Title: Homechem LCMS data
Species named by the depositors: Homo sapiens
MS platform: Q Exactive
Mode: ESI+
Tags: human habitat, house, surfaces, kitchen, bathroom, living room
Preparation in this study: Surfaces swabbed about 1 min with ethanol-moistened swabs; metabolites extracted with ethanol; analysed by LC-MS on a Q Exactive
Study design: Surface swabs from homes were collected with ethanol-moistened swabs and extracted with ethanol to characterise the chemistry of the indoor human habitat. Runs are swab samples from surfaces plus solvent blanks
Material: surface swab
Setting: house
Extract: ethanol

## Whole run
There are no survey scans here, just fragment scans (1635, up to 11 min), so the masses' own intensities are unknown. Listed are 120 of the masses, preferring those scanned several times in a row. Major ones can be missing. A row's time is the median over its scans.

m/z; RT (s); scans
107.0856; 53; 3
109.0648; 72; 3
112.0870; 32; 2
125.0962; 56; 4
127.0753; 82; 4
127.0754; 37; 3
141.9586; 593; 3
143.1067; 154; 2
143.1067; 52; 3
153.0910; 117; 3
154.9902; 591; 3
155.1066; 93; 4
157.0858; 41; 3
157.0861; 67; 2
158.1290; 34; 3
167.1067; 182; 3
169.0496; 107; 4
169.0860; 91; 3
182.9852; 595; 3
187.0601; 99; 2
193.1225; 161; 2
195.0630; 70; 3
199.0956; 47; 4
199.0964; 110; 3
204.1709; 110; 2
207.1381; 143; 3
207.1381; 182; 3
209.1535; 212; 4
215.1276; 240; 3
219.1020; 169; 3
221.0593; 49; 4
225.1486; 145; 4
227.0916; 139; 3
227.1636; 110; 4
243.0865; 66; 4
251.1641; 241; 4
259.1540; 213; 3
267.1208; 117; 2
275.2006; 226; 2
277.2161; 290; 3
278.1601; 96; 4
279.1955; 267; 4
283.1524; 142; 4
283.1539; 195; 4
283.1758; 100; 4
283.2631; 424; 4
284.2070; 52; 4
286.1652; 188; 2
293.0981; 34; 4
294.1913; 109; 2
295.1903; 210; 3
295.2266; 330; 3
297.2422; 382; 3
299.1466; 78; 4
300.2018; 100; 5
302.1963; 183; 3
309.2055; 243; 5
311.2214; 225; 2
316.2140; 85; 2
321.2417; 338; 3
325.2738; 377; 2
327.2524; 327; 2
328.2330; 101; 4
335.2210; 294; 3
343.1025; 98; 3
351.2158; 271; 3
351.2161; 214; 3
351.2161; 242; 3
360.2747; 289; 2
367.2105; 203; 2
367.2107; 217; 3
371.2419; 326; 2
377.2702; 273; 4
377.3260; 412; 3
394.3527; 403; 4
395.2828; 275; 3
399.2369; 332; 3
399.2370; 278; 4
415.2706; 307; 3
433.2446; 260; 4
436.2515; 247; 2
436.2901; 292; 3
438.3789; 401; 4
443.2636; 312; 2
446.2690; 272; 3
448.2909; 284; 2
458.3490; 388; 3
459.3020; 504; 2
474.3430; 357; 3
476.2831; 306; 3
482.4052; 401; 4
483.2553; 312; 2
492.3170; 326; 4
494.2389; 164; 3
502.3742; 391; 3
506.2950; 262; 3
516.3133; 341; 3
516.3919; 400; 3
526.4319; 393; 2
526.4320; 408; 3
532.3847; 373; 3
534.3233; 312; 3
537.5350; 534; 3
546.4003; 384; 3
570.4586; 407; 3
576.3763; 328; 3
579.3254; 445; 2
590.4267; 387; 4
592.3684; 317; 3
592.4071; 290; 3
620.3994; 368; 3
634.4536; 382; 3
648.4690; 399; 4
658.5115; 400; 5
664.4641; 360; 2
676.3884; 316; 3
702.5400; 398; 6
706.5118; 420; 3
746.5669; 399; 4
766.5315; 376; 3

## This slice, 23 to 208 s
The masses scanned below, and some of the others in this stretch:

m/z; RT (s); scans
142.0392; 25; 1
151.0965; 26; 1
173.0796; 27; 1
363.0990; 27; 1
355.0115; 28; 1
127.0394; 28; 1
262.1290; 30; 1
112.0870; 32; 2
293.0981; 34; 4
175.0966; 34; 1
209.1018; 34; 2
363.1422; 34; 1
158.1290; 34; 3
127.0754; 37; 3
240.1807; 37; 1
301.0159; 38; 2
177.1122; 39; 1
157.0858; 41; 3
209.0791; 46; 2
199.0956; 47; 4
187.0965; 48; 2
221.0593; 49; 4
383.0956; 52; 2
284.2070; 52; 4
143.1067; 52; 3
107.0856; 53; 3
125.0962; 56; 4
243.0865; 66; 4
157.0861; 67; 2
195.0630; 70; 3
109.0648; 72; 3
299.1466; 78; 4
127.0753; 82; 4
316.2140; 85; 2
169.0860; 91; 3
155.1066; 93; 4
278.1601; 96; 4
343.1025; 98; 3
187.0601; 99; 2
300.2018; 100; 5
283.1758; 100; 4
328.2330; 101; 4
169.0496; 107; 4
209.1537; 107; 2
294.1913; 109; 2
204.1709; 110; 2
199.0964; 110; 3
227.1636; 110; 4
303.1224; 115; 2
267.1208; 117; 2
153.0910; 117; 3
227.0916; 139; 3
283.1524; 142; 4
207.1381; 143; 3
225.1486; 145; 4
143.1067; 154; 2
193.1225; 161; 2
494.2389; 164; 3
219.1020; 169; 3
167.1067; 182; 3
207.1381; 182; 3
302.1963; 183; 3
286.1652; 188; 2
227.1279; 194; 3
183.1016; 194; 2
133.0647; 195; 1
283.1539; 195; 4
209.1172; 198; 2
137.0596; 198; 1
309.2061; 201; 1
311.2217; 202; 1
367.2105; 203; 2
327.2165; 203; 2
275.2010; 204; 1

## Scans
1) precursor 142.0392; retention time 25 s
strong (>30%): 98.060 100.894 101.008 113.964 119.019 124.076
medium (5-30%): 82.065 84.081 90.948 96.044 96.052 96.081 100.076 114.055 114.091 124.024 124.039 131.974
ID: Fragments with one fitting formula: 96.044 C5H6NO+.

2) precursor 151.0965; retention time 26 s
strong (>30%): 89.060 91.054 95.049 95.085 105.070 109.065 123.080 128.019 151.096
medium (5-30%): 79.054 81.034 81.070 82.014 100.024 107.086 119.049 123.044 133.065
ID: Best ion formula, uncertain: C6H15O4+.

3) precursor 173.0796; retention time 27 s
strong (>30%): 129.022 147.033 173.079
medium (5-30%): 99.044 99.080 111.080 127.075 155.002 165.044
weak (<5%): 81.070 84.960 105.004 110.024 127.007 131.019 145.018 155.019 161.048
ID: Neutral losses: C2H2O3 to 99.080. Fragments with one fitting formula: 127.075 C7H11O2+, 111.080 C7H11O+, 99.080 C6H11O+, 99.044 C5H7O2+, 81.070 C6H9+.

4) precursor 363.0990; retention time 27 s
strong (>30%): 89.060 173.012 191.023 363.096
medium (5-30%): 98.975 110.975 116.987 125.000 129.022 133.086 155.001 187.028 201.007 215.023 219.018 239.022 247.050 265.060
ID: Likely metal adduct ion. (p = 0.56)

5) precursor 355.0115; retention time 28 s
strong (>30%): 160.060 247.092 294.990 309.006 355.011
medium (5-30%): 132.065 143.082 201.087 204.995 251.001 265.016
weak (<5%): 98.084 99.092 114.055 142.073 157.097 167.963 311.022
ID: Neutral losses: CH2O2 to 309.006, C2H4O2 to 294.990. Fragments with one fitting formula: 143.082 C6H11N2O2+, 132.065 C5H10NO3+, 114.055 C5H8NO2+, 99.092 C5H11N2+.

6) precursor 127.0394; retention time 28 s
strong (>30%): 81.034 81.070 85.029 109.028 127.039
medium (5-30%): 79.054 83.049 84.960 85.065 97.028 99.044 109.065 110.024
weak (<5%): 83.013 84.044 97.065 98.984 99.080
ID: Composition C6H7O3+; not identified further. (p = 1.00).
Peak formulas, by exact mass:
81.034 C5H5O+ (loss of CH2O2)
83.013 C4H3O2+ (loss of C2H4O)
83.049 C5H7O+ (loss of CO2)
85.029 C4H5O2+ (loss of C2H2O)
97.028 C5H5O2+ (loss of CH2O)
99.044 C5H7O2+ (loss of CO)
109.028 C6H5O2+ (loss of H2O)
127.039 C6H7O3+ precursor

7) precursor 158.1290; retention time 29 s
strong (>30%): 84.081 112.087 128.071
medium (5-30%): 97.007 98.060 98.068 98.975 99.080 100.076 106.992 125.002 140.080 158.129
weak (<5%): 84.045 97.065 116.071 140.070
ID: Best ion formula, uncertain: C7H16N3O+. (p = 0.81).
Peak formulas, by exact mass:
84.045 C4H6NO+ (loss of C3H10N2)
84.081 C5H10N+ (loss of C2H6N2O)
97.065 C6H9O+ (loss of CH7N3)
98.060 C5H8NO+ (loss of C2H8N2)
99.080 C6H11O+ (loss of CH5N3)
100.076 C5H10NO+ (loss of C2H6N2)
112.087 C5H10N3+ (loss of C2H6O)
158.129 C7H16N3O+ precursor

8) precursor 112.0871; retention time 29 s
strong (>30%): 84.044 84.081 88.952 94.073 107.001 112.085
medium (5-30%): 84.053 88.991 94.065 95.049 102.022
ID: Ion C5H10N3+, likely [M+H]+ of C5H9N3; structure open.

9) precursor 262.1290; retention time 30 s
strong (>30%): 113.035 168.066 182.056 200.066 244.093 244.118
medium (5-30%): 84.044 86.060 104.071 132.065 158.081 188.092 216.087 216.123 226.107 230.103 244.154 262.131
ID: Best ion formula, uncertain: C11H20NO6+. This scan alone may not settle the call. (p = 0.74).
Peak formulas, by exact mass:
84.044 C4H6NO+
86.060 C4H8NO+
104.071 C4H10NO2+
132.065 C5H10NO3+
158.081 C7H12NO3+
168.066 C8H10NO3+
188.092 C8H14NO4+ (loss of C3H6O2)
216.087 C9H14NO5+ (loss of C2H6O)
216.123 C10H18NO4+ (loss of CH2O2)
226.107 C11H16NO4+ (loss of 2 H2O)
230.103 C10H16NO5+ (loss of CH4O)
244.093 C11H16O6+•
244.118 C11H18NO5+ (loss of H2O)
262.131 C11H20NO6+ precursor

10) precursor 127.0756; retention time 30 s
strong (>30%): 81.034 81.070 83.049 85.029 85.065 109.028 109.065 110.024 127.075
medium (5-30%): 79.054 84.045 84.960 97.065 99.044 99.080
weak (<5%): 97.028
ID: Ion C7H11O2+, likely [M+H]+ of C7H10O2; structure open. (p = 0.78).
Chance of each structure for C7H10O2 [M+H]+:
0.09 2-oxohept-3-enal, CCCC=CC(=O)C=O
0.06 5-propylfuran-3-one, CCCC1=CC(=O)CO1
0.04 2-propylbut-2-enedial, CCCC(C=O)=CC=O
0.04 4-oxohept-2-enal, CCCC(=O)C=CC=O
0.77 not listed
Peak formulas, by exact mass:
79.054 C6H7+ (loss of CH4O2)
81.034 C5H5O+ (loss of C2H6O)
81.070 C6H9+ (loss of CH2O2)
83.049 C5H7O+ (loss of C2H4O)
85.029 C4H5O2+ (loss of C3H6)
85.065 C5H9O+ (loss of C2H2O)
97.028 C5H5O2+ (loss of C2H6)
97.065 C6H9O+ (loss of CH2O)
99.044 C5H7O2+ (loss of C2H4)
99.080 C6H11O+ (loss of CO)
109.065 C7H9O+ (loss of H2O)
127.075 C7H11O2+ precursor

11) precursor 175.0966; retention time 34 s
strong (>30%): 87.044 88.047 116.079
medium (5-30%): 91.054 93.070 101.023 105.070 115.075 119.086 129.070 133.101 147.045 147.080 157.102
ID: Ion C8H15O4+, likely [M+H]+ of C8H14O4; structure open.

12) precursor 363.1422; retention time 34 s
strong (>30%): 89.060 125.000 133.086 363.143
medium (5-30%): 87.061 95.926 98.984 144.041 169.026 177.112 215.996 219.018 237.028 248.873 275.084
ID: Tentatively hexaethylene glycol monophosphate, O=P(O)(O)OCCOCCOCCOCCOCCOCCO (C12H27O10P, [M+H]+). (p = 0.62). Likely class: Organic phosphoric acids and derivatives.
Chance of each structure for C12H27O10P [M+H]+:
0.62 hexaethylene glycol monophosphate, O=P(O)(O)OCCOCCOCCOCCOCCOCCO
0.11 bis[2-[2-(2-hydroxyethoxy)ethoxy]ethyl] hydrogen phosphate, O=P(O)(OCCOCCOCCO)OCCOCCOCCO
0.27 not listed
Peak formulas, by exact mass:
89.060 C4H9O2+
98.984 H4O4P+
125.000 C2H6O4P+
133.086 C6H13O3+
169.026 C4H10O5P+
177.112 C8H17O4+
363.143 C12H28O10P+ precursor

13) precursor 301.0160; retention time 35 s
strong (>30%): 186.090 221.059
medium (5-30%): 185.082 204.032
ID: Formula candidates: C10H10ClN4O3S+ 0.21. Neutral losses: SO3 to 221.059.

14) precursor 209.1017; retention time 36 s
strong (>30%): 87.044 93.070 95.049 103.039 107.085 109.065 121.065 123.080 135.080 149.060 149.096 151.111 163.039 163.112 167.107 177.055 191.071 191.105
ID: Composition C8H17O6+; not identified further. This scan alone may not settle the call.

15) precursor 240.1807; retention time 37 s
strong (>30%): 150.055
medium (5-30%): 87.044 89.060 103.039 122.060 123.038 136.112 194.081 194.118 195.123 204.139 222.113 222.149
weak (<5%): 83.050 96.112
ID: Composition C10H26NO5+; not identified further. This scan alone may not settle the call.

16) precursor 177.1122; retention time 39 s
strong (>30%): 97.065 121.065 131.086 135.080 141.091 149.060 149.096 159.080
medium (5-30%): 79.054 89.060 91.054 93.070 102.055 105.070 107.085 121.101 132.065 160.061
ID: Ion C8H17O4+, likely [M+H]+ of C8H16O4; structure open.

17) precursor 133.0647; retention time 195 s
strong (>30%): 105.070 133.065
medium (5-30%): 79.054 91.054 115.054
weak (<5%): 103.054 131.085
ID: Composition C9H9O+; not identified further. (p = 1.00).
Peak formulas, by exact mass:
79.054 C6H7+ (loss of C3H2O)
91.054 C7H7+ (loss of C2H2O)
103.054 C8H7+ (loss of CH2O)
105.070 C8H9+ (loss of CO)
115.054 C9H7+ (loss of H2O)
133.065 C9H9O+ precursor

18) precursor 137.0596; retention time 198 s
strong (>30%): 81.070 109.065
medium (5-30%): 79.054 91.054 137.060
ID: Composition C8H9O2+; not identified further. (p = 1.00).
Peak formulas, by exact mass:
79.054 C6H7+ (loss of C2H2O2)
81.070 C6H9+ (loss of C2O2)
91.054 C7H7+ (loss of CH2O2)
109.065 C7H9O+ (loss of CO)
137.060 C8H9O2+ precursor

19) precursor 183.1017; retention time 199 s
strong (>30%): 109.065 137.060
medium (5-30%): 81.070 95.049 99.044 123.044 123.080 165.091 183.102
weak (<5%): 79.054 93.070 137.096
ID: Composition C10H15O3+; not identified further. (p = 1.00).
Peak formulas, by exact mass:
79.054 C6H7+
81.070 C6H9+
93.070 C7H9+ (loss of C3H6O3)
95.049 C6H7O+ (loss of C4H8O2)
99.044 C5H7O2+ (loss of C5H8O)
109.065 C7H9O+ (loss of C3H6O2)
123.044 C7H7O2+ (loss of C3H8O)
137.060 C8H9O2+ (loss of C2H6O)
137.096 C9H13O+ (loss of CH2O2)
165.091 C10H13O2+ (loss of H2O)
183.102 C10H15O3+ precursor

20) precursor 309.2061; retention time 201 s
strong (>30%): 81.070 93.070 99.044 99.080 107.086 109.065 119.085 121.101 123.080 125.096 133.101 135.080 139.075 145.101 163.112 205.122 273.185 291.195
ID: Composition C18H29O4+; not identified further. (p = 1.00).
Peak formulas, by exact mass:
81.070 C6H9+
93.070 C7H9+
99.044 C5H7O2+
99.080 C6H11O+
107.086 C8H11+
109.065 C7H9O+
119.085 C9H11+
133.101 C10H13+
139.075 C8H11O2+
145.101 C11H13+
163.112 C11H15O+
205.122 C13H17O2+
273.185 C18H25O2+ (loss of 2 H2O)
291.195 C18H27O3+ (loss of H2O)

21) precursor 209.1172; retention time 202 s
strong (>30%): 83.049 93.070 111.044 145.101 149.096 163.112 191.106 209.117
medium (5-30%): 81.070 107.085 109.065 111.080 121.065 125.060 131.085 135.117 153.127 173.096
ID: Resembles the [M+H-H2O]+ spectrum of 5-(6-Methyl-6-hydroxyheptyl)furan-2(5H)-one (CC(C)(O)CCCCCC1C=CC(=O)O1, m/z 195.1380); the precursor differs by +O -H2. Ion formula C12H17O3+. Treat the relationship as a lead only.
Peak formulas, by exact mass:
81.070 C6H9+
83.049 C5H7O+
93.070 C7H9+
107.085 C8H11+
109.065 C7H9O+
111.044 C6H7O2+ (loss of C6H10O)
111.080 C7H11O+ (loss of C5H6O2)
121.065 C8H9O+ (loss of C4H8O2)
125.060 C7H9O2+ (loss of C5H8O)
131.085 C10H11+ (loss of C2H6O3)
135.117 C10H15+ (loss of C2H2O3)
149.096 C10H13O+ (loss of C2H4O2)
163.112 C11H15O+ (loss of CH2O2)
173.096 C12H13O+ (loss of 2 H2O)
191.106 C12H15O2+ (loss of H2O)
209.117 C12H17O3+ precursor

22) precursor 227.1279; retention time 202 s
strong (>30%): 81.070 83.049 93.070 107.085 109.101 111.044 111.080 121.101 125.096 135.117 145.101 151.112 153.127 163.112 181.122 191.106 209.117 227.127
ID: Composition C12H19O4+; not identified further. (p = 1.00).
Peak formulas, by exact mass:
81.070 C6H9+
83.049 C5H7O+
93.070 C7H9+
107.085 C8H11+
109.101 C8H13+
111.044 C6H7O2+
111.080 C7H11O+
135.117 C10H15+ (loss of C2H4O4)
145.101 C11H13+
151.112 C10H15O+ (loss of C2H4O3)
153.127 C10H17O+ (loss of C2H2O3)
163.112 C11H15O+ (loss of CH2O2 + H2O)
181.122 C11H17O2+ (loss of CH2O2)
191.106 C12H15O2+ (loss of 2 H2O)
209.117 C12H17O3+ (loss of H2O)
227.127 C12H19O4+ precursor

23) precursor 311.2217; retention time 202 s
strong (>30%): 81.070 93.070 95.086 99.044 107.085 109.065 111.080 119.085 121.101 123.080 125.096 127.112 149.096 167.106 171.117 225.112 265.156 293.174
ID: Composition C18H31O4+; not identified further. (p = 0.97).
Peak formulas, by exact mass:
81.070 C6H9+
93.070 C7H9+
95.086 C7H11+
99.044 C5H7O2+
107.085 C8H11+
109.065 C7H9O+
111.080 C7H11O+
119.085 C9H11+
127.112 C8H15O+
149.096 C10H13O+
167.106 C10H15O2+
171.117 C13H15+
225.112 C12H17O4+ (loss of C6H14)

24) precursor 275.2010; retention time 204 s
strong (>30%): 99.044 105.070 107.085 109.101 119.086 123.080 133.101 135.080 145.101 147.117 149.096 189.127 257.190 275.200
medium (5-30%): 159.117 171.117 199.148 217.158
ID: Composition C18H27O2+; not identified further. (p = 1.00).
Peak formulas, by exact mass:
99.044 C5H7O2+
105.070 C8H9+
107.085 C8H11+
109.101 C8H13+
119.086 C9H11+
133.101 C10H13+
145.101 C11H13+
147.117 C11H15+
149.096 C10H13O+
159.117 C12H15+
171.117 C13H15+
189.127 C13H17O+ (loss of C5H10O)
199.148 C15H19+ (loss of C3H8O2)
217.158 C15H21O+ (loss of C3H6O)
257.190 C18H25O+ (loss of H2O)
275.200 C18H27O2+ precursor

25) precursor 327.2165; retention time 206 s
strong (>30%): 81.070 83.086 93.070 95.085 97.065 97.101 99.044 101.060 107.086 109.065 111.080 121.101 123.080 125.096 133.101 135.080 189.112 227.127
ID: Ion C18H31O5+, likely [M+H]+ of C18H30O5; structure open. (p = 0.78).
Peak formulas, by exact mass:
81.070 C6H9+
83.086 C6H11+
93.070 C7H9+
95.085 C7H11+
97.065 C6H9O+
97.101 C7H13+
99.044 C5H7O2+
101.060 C5H9O2+
107.086 C8H11+
109.065 C7H9O+
111.080 C7H11O+
133.101 C10H13+
189.112 C9H17O4+
227.127 C12H19O4+

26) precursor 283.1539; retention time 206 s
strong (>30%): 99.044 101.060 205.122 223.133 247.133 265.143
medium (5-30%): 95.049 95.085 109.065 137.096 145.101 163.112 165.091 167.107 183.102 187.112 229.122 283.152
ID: Composition C15H23O5+; not identified further. (p = 1.00).
Peak formulas, by exact mass:
95.049 C6H7O+
95.085 C7H11+
99.044 C5H7O2+
101.060 C5H9O2+
109.065 C7H9O+
137.096 C9H13O+
145.101 C11H13+
163.112 C11H15O+
165.091 C10H13O2+
167.107 C10H15O2+
183.102 C10H15O3+
187.112 C13H15O+
205.122 C13H17O2+ (loss of C2H6O3)
223.133 C13H19O3+ (loss of C2H4O2)
229.122 C15H17O2+ (loss of 3 H2O)
247.133 C15H19O3+ (loss of 2 H2O)
265.143 C15H21O4+ (loss of H2O)
283.152 C15H23O5+ precursor

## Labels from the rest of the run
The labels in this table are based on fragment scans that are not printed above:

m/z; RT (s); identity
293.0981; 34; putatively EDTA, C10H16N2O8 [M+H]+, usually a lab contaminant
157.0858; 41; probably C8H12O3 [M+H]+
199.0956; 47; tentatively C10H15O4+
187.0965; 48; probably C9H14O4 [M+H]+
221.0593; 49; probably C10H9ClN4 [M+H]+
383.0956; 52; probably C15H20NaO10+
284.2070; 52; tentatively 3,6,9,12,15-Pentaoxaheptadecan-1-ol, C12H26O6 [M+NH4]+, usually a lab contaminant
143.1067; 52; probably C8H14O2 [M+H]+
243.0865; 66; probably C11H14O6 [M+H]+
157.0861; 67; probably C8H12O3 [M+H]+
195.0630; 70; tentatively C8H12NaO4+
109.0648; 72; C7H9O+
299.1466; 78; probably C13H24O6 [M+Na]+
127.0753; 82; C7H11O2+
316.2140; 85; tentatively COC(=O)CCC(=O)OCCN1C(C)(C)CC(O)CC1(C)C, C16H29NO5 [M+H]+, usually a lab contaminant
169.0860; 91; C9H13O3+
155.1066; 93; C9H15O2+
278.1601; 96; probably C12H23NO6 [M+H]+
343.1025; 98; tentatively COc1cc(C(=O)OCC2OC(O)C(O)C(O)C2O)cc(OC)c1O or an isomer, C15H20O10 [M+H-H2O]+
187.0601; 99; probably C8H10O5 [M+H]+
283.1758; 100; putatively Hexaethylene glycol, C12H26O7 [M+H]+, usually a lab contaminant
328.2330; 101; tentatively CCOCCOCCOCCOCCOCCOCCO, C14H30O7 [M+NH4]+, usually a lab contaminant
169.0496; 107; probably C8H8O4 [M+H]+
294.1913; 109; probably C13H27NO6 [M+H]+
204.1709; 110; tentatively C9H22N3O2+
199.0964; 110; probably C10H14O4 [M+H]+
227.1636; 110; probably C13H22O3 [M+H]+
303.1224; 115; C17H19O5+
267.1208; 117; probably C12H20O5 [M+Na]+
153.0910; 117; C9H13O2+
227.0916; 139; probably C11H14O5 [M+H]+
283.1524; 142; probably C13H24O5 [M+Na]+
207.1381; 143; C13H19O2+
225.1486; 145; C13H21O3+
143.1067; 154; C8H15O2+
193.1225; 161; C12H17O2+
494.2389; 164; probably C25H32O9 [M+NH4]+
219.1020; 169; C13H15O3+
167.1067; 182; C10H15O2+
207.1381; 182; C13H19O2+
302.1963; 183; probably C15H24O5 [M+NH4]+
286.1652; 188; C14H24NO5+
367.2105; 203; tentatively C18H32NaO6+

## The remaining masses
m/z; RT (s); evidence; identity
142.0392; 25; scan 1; unknown
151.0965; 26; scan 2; tentatively C6H15O4+
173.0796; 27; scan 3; unknown
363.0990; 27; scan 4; probably a metal adduct ion
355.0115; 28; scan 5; unknown
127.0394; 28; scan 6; C6H7O3+
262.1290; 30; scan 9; tentatively C11H20NO6+
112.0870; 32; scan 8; probably C5H9N3 [M+H]+
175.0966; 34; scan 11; probably C8H14O4 [M+H]+
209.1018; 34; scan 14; probably C8H17O6+
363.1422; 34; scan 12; tentatively hexaethylene glycol monophosphate, C12H27O10P [M+H]+, usually a lab contaminant
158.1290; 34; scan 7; tentatively C7H16N3O+
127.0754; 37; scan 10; probably C7H10O2 [M+H]+
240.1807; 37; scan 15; probably C10H26NO5+
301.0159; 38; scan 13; unknown
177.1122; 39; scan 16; probably C8H16O4 [M+H]+
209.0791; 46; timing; probably [M+Na]+ of the molecule that gives 187.0965 (C9H14O4)
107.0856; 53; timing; probably [M+H-2H2O]+ of the molecule that gives 143.1067 (C8H14O2)
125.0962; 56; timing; probably [M+H-H2O]+ of the molecule that gives 143.1067 (C8H14O2)
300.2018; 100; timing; probably [M+NH4]+ of the molecule that gives 283.1758 (putatively Hexaethylene glycol), usually a lab contaminant
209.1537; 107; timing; probably [M+H-H2O]+ of the molecule that gives 227.1636 (C13H22O3)
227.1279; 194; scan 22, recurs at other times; C12H19O4+ (perhaps background, or a peak's tail)
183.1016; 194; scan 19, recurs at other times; C10H15O3+ (perhaps background, or a peak's tail)
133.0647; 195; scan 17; C9H9O+
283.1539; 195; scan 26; C15H23O5+
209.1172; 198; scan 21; C12H17O3+
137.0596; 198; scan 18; C8H9O2+
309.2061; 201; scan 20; C18H29O4+
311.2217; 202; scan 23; C18H31O4+
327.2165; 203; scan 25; probably C18H30O5 [M+H]+
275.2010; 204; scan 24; C18H27O2+

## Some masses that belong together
- At 48 s, 2 masses probably come from one molecule, C9H14O4: 187.0965 [M+H]+ and 209.0791 [M+Na]+.
- At 52 s, 3 masses probably come from one molecule, C8H14O2: 143.1067 [M+H]+, 125.0962 [M+H-H2O]+ and 107.0856 [M+H-2H2O]+.
- At 100 s, 2 masses probably come from one molecule, putatively Hexaethylene glycol (C12H26O7), usually a lab contaminant: 283.1758 [M+H]+ and 300.2018 [M+NH4]+.
- At 110 s, 2 masses probably come from one molecule, C13H22O3: 227.1636 [M+H]+ and 209.1537 [M+H-H2O]+.